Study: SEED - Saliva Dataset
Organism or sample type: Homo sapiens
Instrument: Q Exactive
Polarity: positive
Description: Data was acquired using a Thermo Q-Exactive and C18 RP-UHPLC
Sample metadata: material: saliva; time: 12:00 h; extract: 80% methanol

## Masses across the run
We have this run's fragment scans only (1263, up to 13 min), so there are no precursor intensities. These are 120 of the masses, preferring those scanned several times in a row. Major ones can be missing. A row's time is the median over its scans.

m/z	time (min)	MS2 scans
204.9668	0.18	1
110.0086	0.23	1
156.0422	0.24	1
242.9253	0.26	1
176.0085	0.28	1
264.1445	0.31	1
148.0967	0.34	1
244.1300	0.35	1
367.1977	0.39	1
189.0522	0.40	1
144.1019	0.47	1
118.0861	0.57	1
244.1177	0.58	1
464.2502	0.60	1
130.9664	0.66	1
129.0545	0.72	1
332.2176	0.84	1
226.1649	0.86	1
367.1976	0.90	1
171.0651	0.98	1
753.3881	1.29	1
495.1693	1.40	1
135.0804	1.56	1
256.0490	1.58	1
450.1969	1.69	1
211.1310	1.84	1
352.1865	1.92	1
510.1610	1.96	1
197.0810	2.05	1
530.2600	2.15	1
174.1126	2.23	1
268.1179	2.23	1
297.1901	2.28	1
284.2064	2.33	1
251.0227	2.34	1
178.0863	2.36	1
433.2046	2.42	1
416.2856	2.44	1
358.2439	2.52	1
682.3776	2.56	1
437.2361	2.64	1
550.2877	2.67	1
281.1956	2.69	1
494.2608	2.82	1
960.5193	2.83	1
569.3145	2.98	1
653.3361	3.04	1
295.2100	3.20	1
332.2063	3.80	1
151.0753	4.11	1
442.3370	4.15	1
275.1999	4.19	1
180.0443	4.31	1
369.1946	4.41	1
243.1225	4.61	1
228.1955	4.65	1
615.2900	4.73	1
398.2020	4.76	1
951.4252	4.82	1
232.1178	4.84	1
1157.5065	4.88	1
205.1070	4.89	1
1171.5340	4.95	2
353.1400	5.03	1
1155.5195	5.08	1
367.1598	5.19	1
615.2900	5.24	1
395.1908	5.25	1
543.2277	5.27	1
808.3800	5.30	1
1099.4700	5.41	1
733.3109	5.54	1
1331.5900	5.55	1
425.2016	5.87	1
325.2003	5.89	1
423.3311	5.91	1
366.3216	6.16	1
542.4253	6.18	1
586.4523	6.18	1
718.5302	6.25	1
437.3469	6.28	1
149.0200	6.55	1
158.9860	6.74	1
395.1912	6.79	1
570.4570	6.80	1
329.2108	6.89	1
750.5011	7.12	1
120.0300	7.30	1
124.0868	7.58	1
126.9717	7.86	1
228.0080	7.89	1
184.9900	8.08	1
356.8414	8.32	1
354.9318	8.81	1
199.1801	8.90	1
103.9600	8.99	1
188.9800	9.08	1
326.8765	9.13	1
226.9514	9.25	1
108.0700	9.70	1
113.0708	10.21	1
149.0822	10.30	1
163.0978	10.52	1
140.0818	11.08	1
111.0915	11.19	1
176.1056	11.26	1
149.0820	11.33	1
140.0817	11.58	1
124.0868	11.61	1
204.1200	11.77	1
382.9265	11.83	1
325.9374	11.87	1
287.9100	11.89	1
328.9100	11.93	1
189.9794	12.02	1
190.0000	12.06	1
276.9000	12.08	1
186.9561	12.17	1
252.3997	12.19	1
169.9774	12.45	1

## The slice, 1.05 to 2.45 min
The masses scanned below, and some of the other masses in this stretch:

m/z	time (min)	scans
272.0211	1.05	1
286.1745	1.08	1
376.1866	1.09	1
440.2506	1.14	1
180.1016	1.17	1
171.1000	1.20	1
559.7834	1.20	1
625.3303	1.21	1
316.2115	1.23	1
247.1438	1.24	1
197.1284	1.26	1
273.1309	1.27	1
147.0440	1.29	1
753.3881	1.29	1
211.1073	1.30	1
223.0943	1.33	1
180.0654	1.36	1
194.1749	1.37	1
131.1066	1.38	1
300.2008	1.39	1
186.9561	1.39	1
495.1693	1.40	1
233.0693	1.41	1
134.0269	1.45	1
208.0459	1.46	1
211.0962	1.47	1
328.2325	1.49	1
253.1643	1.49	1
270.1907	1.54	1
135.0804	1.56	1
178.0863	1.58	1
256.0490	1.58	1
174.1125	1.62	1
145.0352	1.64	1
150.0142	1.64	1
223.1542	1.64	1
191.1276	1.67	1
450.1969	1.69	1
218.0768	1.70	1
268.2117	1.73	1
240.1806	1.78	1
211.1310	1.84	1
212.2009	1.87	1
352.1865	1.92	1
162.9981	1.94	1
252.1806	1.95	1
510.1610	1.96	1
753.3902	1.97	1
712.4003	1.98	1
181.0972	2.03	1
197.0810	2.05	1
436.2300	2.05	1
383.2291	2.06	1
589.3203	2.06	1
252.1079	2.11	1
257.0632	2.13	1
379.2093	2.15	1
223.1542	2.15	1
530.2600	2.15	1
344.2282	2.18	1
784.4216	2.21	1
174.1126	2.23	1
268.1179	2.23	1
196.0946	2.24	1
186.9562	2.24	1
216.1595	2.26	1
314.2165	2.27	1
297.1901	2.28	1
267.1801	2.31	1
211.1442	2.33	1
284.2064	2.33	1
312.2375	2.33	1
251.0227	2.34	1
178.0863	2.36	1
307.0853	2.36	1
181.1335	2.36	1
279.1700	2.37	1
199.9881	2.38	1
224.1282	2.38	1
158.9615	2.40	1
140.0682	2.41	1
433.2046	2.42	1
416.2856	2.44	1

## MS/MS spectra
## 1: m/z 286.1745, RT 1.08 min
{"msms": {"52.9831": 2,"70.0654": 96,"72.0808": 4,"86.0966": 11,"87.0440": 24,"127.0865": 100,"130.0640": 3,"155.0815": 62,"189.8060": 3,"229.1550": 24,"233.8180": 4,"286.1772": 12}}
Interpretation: C13H24N3O4+; most likely C13H23N3O4 as [M+H]+. No structure assigned. Class: Polypeptides.
Fragment ions:
m/z 286.1772 precursor
m/z 229.1550 C11H21N2O3+ (loss of C2H3NO)
m/z 155.0815 C7H11N2O2+
m/z 127.0865 C6H11N2O+
m/z 87.0440 C4H7O2+
m/z 86.0966 C5H12N+
m/z 70.0654 C4H8N+

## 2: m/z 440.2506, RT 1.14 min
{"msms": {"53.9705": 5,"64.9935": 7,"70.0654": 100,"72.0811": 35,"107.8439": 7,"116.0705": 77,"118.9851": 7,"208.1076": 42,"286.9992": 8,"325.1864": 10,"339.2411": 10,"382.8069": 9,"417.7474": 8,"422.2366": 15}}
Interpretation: Fragments with one fitting formula: 116.0705 C5H10NO2+, 72.0811 C4H10N+, 70.0654 C4H8N+. Formula: undetermined. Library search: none.

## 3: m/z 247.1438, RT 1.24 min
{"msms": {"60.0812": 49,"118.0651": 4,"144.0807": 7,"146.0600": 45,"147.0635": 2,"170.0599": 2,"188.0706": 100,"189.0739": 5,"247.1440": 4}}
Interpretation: Neutral formula C14H18N2O2 ([M+H]+); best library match Hypaphorine, SMILES C[N+](C)(C)C(Cc1c[nH]c2ccccc12)C(=O)[O-]. Belongs to Organic acids and derivatives > Carboxylic acids and derivatives.
Fragment ions:
m/z 247.1440 precursor
m/z 188.0706 C11H10NO2+ (loss of C3H9N)
m/z 170.0599 C11H8NO+
m/z 146.0600 C9H8NO+
m/z 144.0807 C10H10N+
m/z 118.0651 C8H8N+
m/z 60.0812 C3H10N+ protonated trimethylamine

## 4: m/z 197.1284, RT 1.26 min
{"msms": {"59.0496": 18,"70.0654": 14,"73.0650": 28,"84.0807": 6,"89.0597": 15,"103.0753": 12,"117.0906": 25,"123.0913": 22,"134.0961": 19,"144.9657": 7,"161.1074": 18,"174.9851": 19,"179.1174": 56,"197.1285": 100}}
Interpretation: The ion is C10H17N2O2+.
Fragment ions:
m/z 197.1285 precursor
m/z 179.1174 C10H15N2O+ (loss of H2O)
m/z 161.1074 C10H13N2+ (loss of 2 H2O)
m/z 134.0961 C9H12N+ (loss of CH5NO2)
m/z 123.0913 C7H11N2+ (loss of C3H6O2)
m/z 117.0906 C6H13O2+ (loss of C4H4N2)
m/z 103.0753 C5H11O2+ (loss of C5H6N2)
m/z 84.0807 C5H10N+
m/z 73.0650 C4H9O+
m/z 70.0654 C4H8N+
m/z 59.0496 C3H7O+

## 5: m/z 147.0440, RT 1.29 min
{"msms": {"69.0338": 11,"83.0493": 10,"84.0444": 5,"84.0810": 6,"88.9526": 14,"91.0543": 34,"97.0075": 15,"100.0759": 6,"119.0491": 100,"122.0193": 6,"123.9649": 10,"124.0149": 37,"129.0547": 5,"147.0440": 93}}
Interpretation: The ion is C9H7O2+.
Fragment ions:
m/z 147.0440 precursor
m/z 119.0491 C8H7O+ (loss of CO)
m/z 91.0543 C7H7+ (loss of C2O2)

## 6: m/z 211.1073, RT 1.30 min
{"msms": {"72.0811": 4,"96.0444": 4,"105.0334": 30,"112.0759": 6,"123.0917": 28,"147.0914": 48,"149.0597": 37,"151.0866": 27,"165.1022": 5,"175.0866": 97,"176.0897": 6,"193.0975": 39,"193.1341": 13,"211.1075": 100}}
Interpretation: C10H15N2O3+; most likely C10H14N2O3 as [M+H]+. No structure assigned.
Fragment ions:
m/z 211.1075 precursor
m/z 193.0975 C10H13N2O2+ (loss of H2O)
m/z 175.0866 C10H11N2O+ (loss of 2 H2O)
m/z 165.1022 C9H13N2O+ (loss of CH2O2)
m/z 151.0866 C8H11N2O+ (loss of C2H4O2)
m/z 149.0597 C9H9O2+ (loss of CH6N2O)
m/z 147.0914 C9H11N2+ (loss of CH2O2 + H2O)
m/z 123.0917 C7H11N2+ (loss of C3H4O3)
m/z 112.0759 C6H10NO+ (loss of C4H5NO2)
m/z 105.0334 C7H5O+
m/z 96.0444 C5H6NO+

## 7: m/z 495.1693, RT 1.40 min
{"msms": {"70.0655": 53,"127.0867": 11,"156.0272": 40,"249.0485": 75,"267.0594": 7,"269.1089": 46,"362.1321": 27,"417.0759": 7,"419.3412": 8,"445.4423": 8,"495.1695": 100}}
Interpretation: Best ion formula, uncertain: C19H28N4NaO10+. A better scan would help confirm this.
Fragment ions:
m/z 495.1695 precursor
m/z 362.1321 C15H21N3NaO6+
m/z 269.1089 C7H17N4O7+
m/z 267.0594 C9H12N2NaO6+
m/z 249.0485 C9H10N2NaO5+
m/z 156.0272 C4H7NNaO4+
m/z 127.0867 C6H11N2O+
m/z 70.0655 C4H8N+

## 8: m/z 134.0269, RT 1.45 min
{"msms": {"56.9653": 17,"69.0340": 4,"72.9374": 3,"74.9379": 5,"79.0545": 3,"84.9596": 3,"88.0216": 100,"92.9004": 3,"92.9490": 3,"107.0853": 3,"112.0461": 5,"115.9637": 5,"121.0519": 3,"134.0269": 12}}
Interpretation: Best ion formula, uncertain: C4H8NO2S+. The call may need more than this one scan.
Possible structures for C4H7NO2S [M+H]+ (probability):
0.45 Thiazolidine-4-carboxylic acid, O=C(O)C1CSCN1
0.06 3,4-dihydro-2H-1,3-thiazole-1-carboxylic acid, O=C(O)S1=CCNC1
0.49 something else
Fragment ions:
m/z 134.0269 precursor
m/z 88.0216 C3H6NS+ (loss of CH2O2)

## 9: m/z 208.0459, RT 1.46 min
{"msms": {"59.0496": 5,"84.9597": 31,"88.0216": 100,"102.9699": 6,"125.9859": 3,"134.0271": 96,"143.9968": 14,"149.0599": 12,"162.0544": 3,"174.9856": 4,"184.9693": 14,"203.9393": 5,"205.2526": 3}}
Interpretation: Best ion formula, uncertain: C7H14NO2S2+. The call may need more than this one scan.
Possible structures for C7H13NO2S2 [M+H]+ (probability):
0.20 methyl 3-(dimethylcarbamothioylsulfanyl)propanoate, COC(=O)CCSC(=S)N(C)C
0.05 CC(CC(=O)O)SC(=S)N(C)C (in silico)
0.75 something else
Fragment ions:
m/z 134.0271 C4H8NO2S+ (loss of C3H6S)
m/z 88.0216 C3H6NS+
m/z 59.0496 C3H7O+

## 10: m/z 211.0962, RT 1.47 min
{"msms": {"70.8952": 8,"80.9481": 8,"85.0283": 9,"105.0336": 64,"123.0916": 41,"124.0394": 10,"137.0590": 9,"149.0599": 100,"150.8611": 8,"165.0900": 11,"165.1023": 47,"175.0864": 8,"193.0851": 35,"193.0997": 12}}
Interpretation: The ion is C11H15O4+.
Possible structures for C11H14O4 [M+H]+ (probability):
0.17 2-(2-Hydroxyethoxy)ethyl benzoate, O=C(OCCOCCO)c1ccccc1
0.83 something else
Fragment ions:
m/z 193.0851 C11H13O3+ (loss of H2O)
m/z 149.0599 C9H9O2+ (loss of C2H6O2)
m/z 137.0590 C8H9O2+ (loss of C3H6O2)
m/z 105.0336 C7H5O+
m/z 85.0283 C4H5O2+

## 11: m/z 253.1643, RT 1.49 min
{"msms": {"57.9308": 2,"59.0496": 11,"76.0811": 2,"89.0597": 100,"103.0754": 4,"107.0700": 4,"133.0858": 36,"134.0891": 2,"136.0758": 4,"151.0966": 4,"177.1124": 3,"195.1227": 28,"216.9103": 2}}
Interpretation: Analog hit: Tetraethyleneglycol monobutyl ether | CCCCOCCOCCOCCOCCO | [M+H]+ | delta +1.9793 | +O -CH2. Likely C11H24O6, observed as [M+H]+. Treat the relationship as a lead only.
Fragment ions:
m/z 195.1227 C8H19O5+ (loss of C3H6O)
m/z 177.1124 C8H17O4+ (loss of C3H8O2)
m/z 151.0966 C6H15O4+
m/z 133.0858 C6H13O3+
m/z 107.0700 C4H11O3+
m/z 103.0754 C5H11O2+
m/z 89.0597 C4H9O2+
m/z 59.0496 C3H7O+

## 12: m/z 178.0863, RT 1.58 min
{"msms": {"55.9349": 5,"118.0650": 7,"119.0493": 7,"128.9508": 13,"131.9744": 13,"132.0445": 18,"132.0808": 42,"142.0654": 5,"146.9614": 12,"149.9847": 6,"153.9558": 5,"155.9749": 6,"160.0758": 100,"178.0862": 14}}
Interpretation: The ion is C10H12NO2+. A better scan would help confirm this.
Fragment ions:
m/z 178.0862 precursor
m/z 160.0758 C10H10NO+ (loss of H2O)
m/z 142.0654 C10H8N+ (loss of 2 H2O)
m/z 132.0808 C9H10N+ (loss of CH2O2)
m/z 132.0445 C8H6NO+ (loss of C2H6O)
m/z 119.0493 C8H7O+ (loss of C2H5NO)
m/z 118.0650 C8H8N+ (loss of C2H4O2)

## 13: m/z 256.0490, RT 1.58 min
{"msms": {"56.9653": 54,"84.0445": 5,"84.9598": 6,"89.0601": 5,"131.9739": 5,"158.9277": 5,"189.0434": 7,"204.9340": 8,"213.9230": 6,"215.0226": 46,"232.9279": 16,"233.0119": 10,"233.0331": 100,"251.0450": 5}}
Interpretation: Reads as calcium adduct ion (CaC9H14NO5+).

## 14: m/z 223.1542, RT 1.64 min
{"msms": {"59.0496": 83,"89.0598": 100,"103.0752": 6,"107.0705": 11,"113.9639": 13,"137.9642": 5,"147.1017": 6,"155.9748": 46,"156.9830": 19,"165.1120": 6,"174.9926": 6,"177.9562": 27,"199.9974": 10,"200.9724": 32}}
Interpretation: C10H23O5+; most likely C10H22O5 as [M+H]+. No structure assigned. Class: Organooxygen compounds.
Possible structures for C10H22O5 [M+H]+ (probability):
0.23 2-[2-[2-(2-hydroxyethoxy)ethoxy]propoxy]propan-1-ol, CC(CO)OCC(C)OCCOCCO
0.08 CC(O)COC(C)COCCOCCO (in silico)
0.69 something else
Fragment ions:
m/z 165.1120 C7H17O4+ (loss of C3H6O)
m/z 147.1017 C7H15O3+ (loss of C3H8O2)
m/z 107.0705 C4H11O3+
m/z 103.0752 C5H11O2+
m/z 89.0598 C4H9O2+
m/z 59.0496 C3H7O+

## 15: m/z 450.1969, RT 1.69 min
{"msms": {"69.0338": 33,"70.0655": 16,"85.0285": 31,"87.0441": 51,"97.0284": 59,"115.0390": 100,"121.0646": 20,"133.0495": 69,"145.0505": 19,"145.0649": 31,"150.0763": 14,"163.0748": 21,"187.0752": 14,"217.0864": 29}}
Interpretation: The ion is C19H32NO11+. Class: Phenols.
Fragment ions:
m/z 217.0864 C13H13O3+
m/z 187.0752 C12H11O2+
m/z 163.0748 C10H11O2+
m/z 150.0763 C5H12NO4+
m/z 145.0649 C10H9O+
m/z 145.0505 C6H9O4+
m/z 133.0495 C5H9O4+
m/z 121.0646 C8H9O+
m/z 115.0390 C5H7O3+
m/z 97.0284 C5H5O2+
m/z 87.0441 C4H7O2+
m/z 85.0285 C4H5O2+
m/z 69.0338 C4H5O+

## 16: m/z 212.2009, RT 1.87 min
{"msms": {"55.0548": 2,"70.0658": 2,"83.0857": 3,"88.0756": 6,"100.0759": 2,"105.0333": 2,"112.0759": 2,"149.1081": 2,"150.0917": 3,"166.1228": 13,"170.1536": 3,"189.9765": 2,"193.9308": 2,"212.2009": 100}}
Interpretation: Best ion formula, uncertain: C13H26NO+.

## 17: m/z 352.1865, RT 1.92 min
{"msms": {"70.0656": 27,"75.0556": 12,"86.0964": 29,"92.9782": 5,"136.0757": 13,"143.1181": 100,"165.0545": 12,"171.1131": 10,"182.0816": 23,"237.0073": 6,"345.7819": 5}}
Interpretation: C17H26N3O5+; most likely C17H25N3O5 as [M+H]+. No structure assigned.
Possible structures for C17H25N3O5 [M+H]+ (probability):
0.20 Gly-Leu-Tyr, CC(C)CC(NC(=O)CN)C(=O)NC(Cc1ccc(O)cc1)C(=O)O
0.12 Gly-Ile-Tyr, CCC(C)C(NC(=O)CN)C(=O)NC(Cc1ccc(O)cc1)C(=O)O
0.68 something else
Fragment ions:
m/z 182.0816 C9H12NO3+
m/z 171.1131 C8H15N2O2+
m/z 165.0545 C9H9O3+
m/z 143.1181 C7H15N2O+
m/z 136.0757 C8H10NO+
m/z 86.0964 C5H12N+
m/z 75.0556 C2H7N2O+
m/z 70.0656 C4H8N+

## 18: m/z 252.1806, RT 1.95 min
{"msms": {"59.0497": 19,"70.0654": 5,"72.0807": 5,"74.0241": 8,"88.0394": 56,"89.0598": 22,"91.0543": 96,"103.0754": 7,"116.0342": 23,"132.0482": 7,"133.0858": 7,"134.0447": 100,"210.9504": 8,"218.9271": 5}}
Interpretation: Best ion formula, uncertain: C11H26NO5+. A better scan would help confirm this.
Possible structures for C11H25NO5 [M+H]+ (probability):
0.17 2-[2-[2-[2-(2-methoxyethoxy)ethoxy]ethoxy]ethoxy]ethanamine, COCCOCCOCCOCCOCCN
0.83 something else
Fragment ions:
m/z 134.0447 C4H8NO4+
m/z 133.0858 C6H13O3+
m/z 116.0342 C4H6NO3+
m/z 103.0754 C5H11O2+
m/z 91.0543 C7H7+
m/z 89.0598 C4H9O2+
m/z 88.0394 C3H6NO2+
m/z 74.0241 C2H4NO2+
m/z 72.0807 C4H10N+
m/z 70.0654 C4H8N+
m/z 59.0497 C3H7O+

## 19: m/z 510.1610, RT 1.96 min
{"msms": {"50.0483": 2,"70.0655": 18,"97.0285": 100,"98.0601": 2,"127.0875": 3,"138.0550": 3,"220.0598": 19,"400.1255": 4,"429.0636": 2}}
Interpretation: C23H28NO12+; most likely C23H27NO12 as [M+H]+. No structure assigned. Class: Organooxygen compounds.
Possible structures for C23H27NO12 [M+H]+ (probability):
0.22 O=C(OCC1(O)COC(OC2C(Oc3ccc(O)cc3)OC(CO)C(O)C2O)C1O)c1cccnc1 (in silico)
0.78 something else
Fragment ions:
m/z 400.1255 C17H22NO10+
m/z 220.0598 C11H10NO4+
m/z 97.0285 C5H5O2+
m/z 70.0655 C4H8N+

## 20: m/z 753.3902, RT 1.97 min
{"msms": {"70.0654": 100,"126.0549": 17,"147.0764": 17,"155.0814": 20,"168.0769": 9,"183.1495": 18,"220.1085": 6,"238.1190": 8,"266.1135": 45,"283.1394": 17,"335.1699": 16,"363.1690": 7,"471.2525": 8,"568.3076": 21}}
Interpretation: Fragments with one fitting formula: 147.0764 C5H11N2O3+, 126.0549 C6H8NO2+, 70.0654 C4H8N+. Formula: undetermined. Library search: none.

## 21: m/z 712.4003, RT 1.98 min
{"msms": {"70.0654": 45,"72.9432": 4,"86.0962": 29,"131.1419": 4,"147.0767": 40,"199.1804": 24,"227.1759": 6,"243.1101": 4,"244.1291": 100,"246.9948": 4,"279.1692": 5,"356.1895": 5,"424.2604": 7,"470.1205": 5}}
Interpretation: Fragments with one fitting formula: 147.0767 C5H11N2O3+, 86.0962 C5H12N+, 70.0654 C4H8N+. Formula: undetermined. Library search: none.

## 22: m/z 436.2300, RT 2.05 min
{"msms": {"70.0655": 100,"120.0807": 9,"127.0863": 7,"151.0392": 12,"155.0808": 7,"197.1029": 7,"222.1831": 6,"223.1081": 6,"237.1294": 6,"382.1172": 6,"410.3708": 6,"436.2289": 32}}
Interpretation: C19H30N7O5+; most likely C19H29N7O5 as [M+H]+. No structure assigned. Class: Polypeptides. A better scan would help confirm this.
Fragment ions:
m/z 436.2289 precursor
m/z 223.1081 C11H15N2O3+
m/z 197.1029 C8H13N4O2+
m/z 155.0808 C7H11N2O2+
m/z 151.0392 C8H7O3+
m/z 127.0863 C6H11N2O+
m/z 120.0807 C8H10N+
m/z 70.0655 C4H8N+

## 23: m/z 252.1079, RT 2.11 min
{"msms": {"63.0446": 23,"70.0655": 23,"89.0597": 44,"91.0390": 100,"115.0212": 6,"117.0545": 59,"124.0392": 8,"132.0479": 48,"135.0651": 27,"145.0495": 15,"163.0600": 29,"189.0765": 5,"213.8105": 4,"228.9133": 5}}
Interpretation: The ion is C9H18NO7+. Class: Carboxylic acids and derivatives.
Fragment ions:
m/z 189.0765 C8H13O5+ (loss of CH5NO2)
m/z 163.0600 C6H11O5+ (loss of C3H7NO2)
m/z 145.0495 C6H9O4+
m/z 135.0651 C5H11O4+
m/z 117.0545 C5H9O3+
m/z 91.0390 C3H7O3+
m/z 89.0597 C4H9O2+
m/z 63.0446 C2H7O2+

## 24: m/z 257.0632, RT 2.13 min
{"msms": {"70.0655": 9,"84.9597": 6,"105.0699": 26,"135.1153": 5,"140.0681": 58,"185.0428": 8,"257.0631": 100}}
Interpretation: Fragments with one fitting formula: 105.0699 C8H9+, 70.0655 C4H8N+. Formula: undetermined. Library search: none.

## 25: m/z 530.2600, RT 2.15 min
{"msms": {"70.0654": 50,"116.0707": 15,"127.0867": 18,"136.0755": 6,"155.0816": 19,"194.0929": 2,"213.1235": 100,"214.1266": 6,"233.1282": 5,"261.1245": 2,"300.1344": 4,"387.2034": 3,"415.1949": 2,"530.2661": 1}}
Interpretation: C26H36N5O7+; most likely C26H35N5O7 as [M+H]+. No structure assigned. Class: Polypeptides.
Possible structures for C26H35N5O7 [M+H]+ (probability):
0.15 NC(Cc1ccc(O)cc1)C(=O)N1CCCC1C(=O)NCC(=O)N1CCCC1C(=O)N1CCCC1C(=O)O (in silico)
0.04 O=C(NC(Cc1ccc(O)cc1)C(=O)NCC(=O)N1CCCC1C(=O)N1CCCC1C(=O)O)C1CCCN1 (in silico)
0.81 something else
Fragment ions:
m/z 530.2661 precursor
m/z 300.1344 C16H18N3O3+
m/z 233.1282 C13H17N2O2+
m/z 213.1235 C10H17N2O3+
m/z 155.0816 C7H11N2O2+
m/z 136.0755 C8H10NO+
m/z 127.0867 C6H11N2O+
m/z 116.0707 C5H10NO2+
m/z 70.0654 C4H8N+

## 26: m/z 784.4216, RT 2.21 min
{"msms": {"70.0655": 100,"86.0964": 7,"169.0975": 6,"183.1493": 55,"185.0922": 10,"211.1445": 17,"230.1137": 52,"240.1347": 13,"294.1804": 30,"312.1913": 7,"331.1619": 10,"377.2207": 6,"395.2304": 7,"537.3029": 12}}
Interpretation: Fragments with one fitting formula: 86.0964 C5H12N+, 70.0655 C4H8N+. Formula: undetermined. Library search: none.

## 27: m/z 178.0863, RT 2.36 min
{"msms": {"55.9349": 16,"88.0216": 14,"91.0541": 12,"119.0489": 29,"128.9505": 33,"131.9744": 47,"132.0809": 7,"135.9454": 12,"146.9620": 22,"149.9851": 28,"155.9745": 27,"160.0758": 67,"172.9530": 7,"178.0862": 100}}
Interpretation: The ion is C10H12NO2+. A better scan would help confirm this.

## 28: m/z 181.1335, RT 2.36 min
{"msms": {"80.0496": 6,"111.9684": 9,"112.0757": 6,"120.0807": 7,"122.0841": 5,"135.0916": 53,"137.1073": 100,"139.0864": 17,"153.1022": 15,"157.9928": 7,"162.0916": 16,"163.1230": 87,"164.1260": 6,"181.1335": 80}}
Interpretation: C10H17N2O+; most likely C10H16N2O as [M+H]+. No structure assigned.
Fragment ions:
m/z 181.1335 precursor
m/z 163.1230 C10H15N2+ (loss of H2O)
m/z 153.1022 C8H13N2O+ (loss of C2H4)
m/z 139.0864 C7H11N2O+ (loss of C3H6)
m/z 137.1073 C8H13N2+ (loss of C2H4O)
m/z 135.0916 C8H11N2+ (loss of C2H6O)
m/z 120.0807 C8H10N+ (loss of C2H7NO)
m/z 112.0757 C6H10NO+ (loss of C4H7N)
m/z 80.0496 C5H6N+

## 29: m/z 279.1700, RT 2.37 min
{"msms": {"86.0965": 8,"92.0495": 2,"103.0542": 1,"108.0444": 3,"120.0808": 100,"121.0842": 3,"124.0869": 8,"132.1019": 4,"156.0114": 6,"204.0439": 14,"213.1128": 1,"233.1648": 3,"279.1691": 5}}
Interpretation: C15H23N2O3+; most likely C15H22N2O3 as [M+H]+. No structure assigned. Class: Carboxylic acids and derivatives.
Possible structures for C15H22N2O3 [M+H]+ (probability):
0.06 H-Phe-Leu-OH, CC(C)CC(NC(=O)C(N)Cc1ccccc1)C(=O)O
0.04 Phenylalanylisoleucine, CCC(C)C(NC(=O)C(N)Cc1ccccc1)C(=O)O
0.90 something else
Fragment ions:
m/z 279.1691 precursor
m/z 120.0808 C8H10N+
m/z 86.0965 C5H12N+

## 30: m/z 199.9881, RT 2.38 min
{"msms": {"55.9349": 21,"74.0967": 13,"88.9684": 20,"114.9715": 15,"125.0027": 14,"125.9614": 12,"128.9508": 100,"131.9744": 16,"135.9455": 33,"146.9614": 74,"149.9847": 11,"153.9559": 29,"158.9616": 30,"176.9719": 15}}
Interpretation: Likely inorganic or metal-containing ion.

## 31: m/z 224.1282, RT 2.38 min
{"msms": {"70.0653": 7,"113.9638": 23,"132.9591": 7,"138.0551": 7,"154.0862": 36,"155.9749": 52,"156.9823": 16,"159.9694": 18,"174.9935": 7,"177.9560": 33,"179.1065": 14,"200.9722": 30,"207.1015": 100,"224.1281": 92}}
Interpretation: Best ion formula, uncertain: C12H18NO3+.

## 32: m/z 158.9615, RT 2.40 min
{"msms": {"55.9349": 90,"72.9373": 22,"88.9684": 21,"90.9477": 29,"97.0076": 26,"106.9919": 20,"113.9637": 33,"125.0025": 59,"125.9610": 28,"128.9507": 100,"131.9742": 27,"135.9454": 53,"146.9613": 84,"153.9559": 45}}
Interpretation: Likely salt cluster ion.

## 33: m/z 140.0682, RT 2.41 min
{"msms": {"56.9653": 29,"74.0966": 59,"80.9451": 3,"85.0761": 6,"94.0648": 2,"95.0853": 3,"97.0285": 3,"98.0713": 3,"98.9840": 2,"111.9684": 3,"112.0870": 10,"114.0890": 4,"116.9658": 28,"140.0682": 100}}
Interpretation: Formula: undetermined. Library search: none.

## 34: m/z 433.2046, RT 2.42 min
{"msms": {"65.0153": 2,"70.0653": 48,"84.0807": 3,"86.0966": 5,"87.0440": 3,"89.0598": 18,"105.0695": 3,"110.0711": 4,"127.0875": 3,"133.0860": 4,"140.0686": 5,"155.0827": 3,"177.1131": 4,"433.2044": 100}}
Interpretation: Fragments with one fitting formula: 133.0860 C6H13O3+, 110.0711 C5H8N3+, 105.0695 C8H9+, 89.0598 C4H9O2+, 87.0440 C4H7O2+, 86.0966 C5H12N+, 84.0807 C5H10N+, 70.0653 C4H8N+. Formula: undetermined. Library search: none.

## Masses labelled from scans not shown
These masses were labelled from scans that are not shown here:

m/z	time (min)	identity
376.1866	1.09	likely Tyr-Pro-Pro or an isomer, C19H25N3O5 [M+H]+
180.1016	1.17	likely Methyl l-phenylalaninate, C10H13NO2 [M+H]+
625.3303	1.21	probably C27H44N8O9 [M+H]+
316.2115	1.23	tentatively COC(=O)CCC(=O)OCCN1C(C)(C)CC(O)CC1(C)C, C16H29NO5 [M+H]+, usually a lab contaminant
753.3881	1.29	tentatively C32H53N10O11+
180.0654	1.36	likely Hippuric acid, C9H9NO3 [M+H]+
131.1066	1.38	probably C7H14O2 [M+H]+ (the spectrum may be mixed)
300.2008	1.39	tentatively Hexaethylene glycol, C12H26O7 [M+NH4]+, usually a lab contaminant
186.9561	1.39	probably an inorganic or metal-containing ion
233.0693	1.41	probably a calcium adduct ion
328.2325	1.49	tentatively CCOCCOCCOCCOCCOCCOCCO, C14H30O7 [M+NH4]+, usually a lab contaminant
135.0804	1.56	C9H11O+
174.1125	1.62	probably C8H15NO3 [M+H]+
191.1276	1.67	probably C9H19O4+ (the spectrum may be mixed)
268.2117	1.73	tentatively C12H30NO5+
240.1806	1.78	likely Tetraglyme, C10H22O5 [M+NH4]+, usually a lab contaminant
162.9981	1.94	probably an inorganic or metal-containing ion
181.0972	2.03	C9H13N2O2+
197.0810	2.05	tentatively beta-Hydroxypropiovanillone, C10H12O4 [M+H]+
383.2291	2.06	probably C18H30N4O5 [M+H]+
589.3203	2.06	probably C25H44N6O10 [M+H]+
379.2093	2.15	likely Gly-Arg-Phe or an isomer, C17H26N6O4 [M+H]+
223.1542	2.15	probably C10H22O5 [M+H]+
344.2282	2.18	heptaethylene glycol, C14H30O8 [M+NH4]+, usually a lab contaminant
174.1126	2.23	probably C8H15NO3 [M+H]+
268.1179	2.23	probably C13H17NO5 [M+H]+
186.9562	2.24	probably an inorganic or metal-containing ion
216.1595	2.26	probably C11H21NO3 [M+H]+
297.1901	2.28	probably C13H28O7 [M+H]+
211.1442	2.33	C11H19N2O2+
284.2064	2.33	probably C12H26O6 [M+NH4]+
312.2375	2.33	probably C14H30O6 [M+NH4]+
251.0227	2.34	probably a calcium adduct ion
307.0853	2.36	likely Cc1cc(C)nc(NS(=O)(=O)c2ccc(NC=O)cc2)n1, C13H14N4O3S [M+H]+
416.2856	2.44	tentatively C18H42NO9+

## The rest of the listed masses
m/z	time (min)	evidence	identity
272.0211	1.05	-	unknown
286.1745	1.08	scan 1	probably C13H23N3O4 [M+H]+
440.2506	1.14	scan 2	unknown
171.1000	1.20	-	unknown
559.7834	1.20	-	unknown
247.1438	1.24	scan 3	putatively Hypaphorine, C14H18N2O2 [M+H]+
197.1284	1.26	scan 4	C10H17N2O2+
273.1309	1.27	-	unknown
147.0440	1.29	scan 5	C9H7O2+
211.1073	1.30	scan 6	probably C10H14N2O3 [M+H]+
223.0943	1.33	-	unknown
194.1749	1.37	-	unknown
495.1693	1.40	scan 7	tentatively C19H28N4NaO10+
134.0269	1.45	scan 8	tentatively C4H8NO2S+
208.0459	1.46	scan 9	tentatively C7H14NO2S2+
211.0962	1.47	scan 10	C11H15O4+
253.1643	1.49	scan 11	probably C11H24O6 [M+H]+
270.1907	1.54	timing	probably [M+NH4]+ of the molecule that gives 253.1643 (C11H24O6)
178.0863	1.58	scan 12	probably C10H12NO2+
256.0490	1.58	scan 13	probably a calcium adduct ion
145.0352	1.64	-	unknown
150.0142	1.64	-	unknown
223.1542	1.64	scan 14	probably C10H22O5 [M+H]+
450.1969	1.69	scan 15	C19H32NO11+
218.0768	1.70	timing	probably [M+2Na-H]+ of the molecule that gives 174.1125 (C8H15NO3)
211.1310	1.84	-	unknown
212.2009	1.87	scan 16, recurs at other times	tentatively C13H26NO+ (perhaps background, or a peak's tail)
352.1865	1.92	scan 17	probably C17H25N3O5 [M+H]+
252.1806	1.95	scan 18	tentatively C11H26NO5+
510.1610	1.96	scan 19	probably C23H27NO12 [M+H]+
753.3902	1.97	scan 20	unknown
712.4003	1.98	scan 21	unknown
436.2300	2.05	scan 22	probably C19H29N7O5 [M+H]+
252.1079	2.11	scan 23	C9H18NO7+
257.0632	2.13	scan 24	unknown
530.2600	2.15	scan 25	probably C26H35N5O7 [M+H]+
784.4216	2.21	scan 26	unknown
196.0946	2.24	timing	probably [M+Na]+ of the molecule that gives 174.1126 (C8H15NO3)
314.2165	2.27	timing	probably [M+NH4]+ of the molecule that gives 297.1901 (C13H28O7)
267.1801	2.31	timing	probably [M+H]+ of the molecule that gives 284.2064 (C12H26O6)
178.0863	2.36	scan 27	probably C10H12NO2+
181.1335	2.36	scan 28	probably C10H16N2O [M+H]+
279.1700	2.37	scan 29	probably C15H22N2O3 [M+H]+
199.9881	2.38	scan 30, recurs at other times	probably an inorganic or metal-containing ion (perhaps background, or a peak's tail)
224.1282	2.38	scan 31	tentatively C12H18NO3+
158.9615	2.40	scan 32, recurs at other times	probably a salt cluster ion (perhaps background, or a peak's tail)
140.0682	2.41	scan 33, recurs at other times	unknown (perhaps background, or a peak's tail)
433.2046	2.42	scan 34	unknown

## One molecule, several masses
- At 1.49 min, 2 masses probably come from one molecule, C11H24O6: 253.1643 [M+H]+ and 270.1907 [M+NH4]+.
- At 1.62 min, 2 masses probably come from one molecule, C8H15NO3: 174.1125 [M+H]+ and 218.0768 [M+2Na-H]+.
- At 2.23 min, 2 masses probably come from one molecule, C8H15NO3: 174.1126 [M+H]+ and 196.0946 [M+Na]+.
- At 2.28 min, 2 masses probably come from one molecule, C13H28O7: 297.1901 [M+H]+ and 314.2165 [M+NH4]+.
- At 2.33 min, 2 masses probably come from one molecule, C12H26O6: 284.2064 [M+NH4]+ and 267.1801 [M+H]+.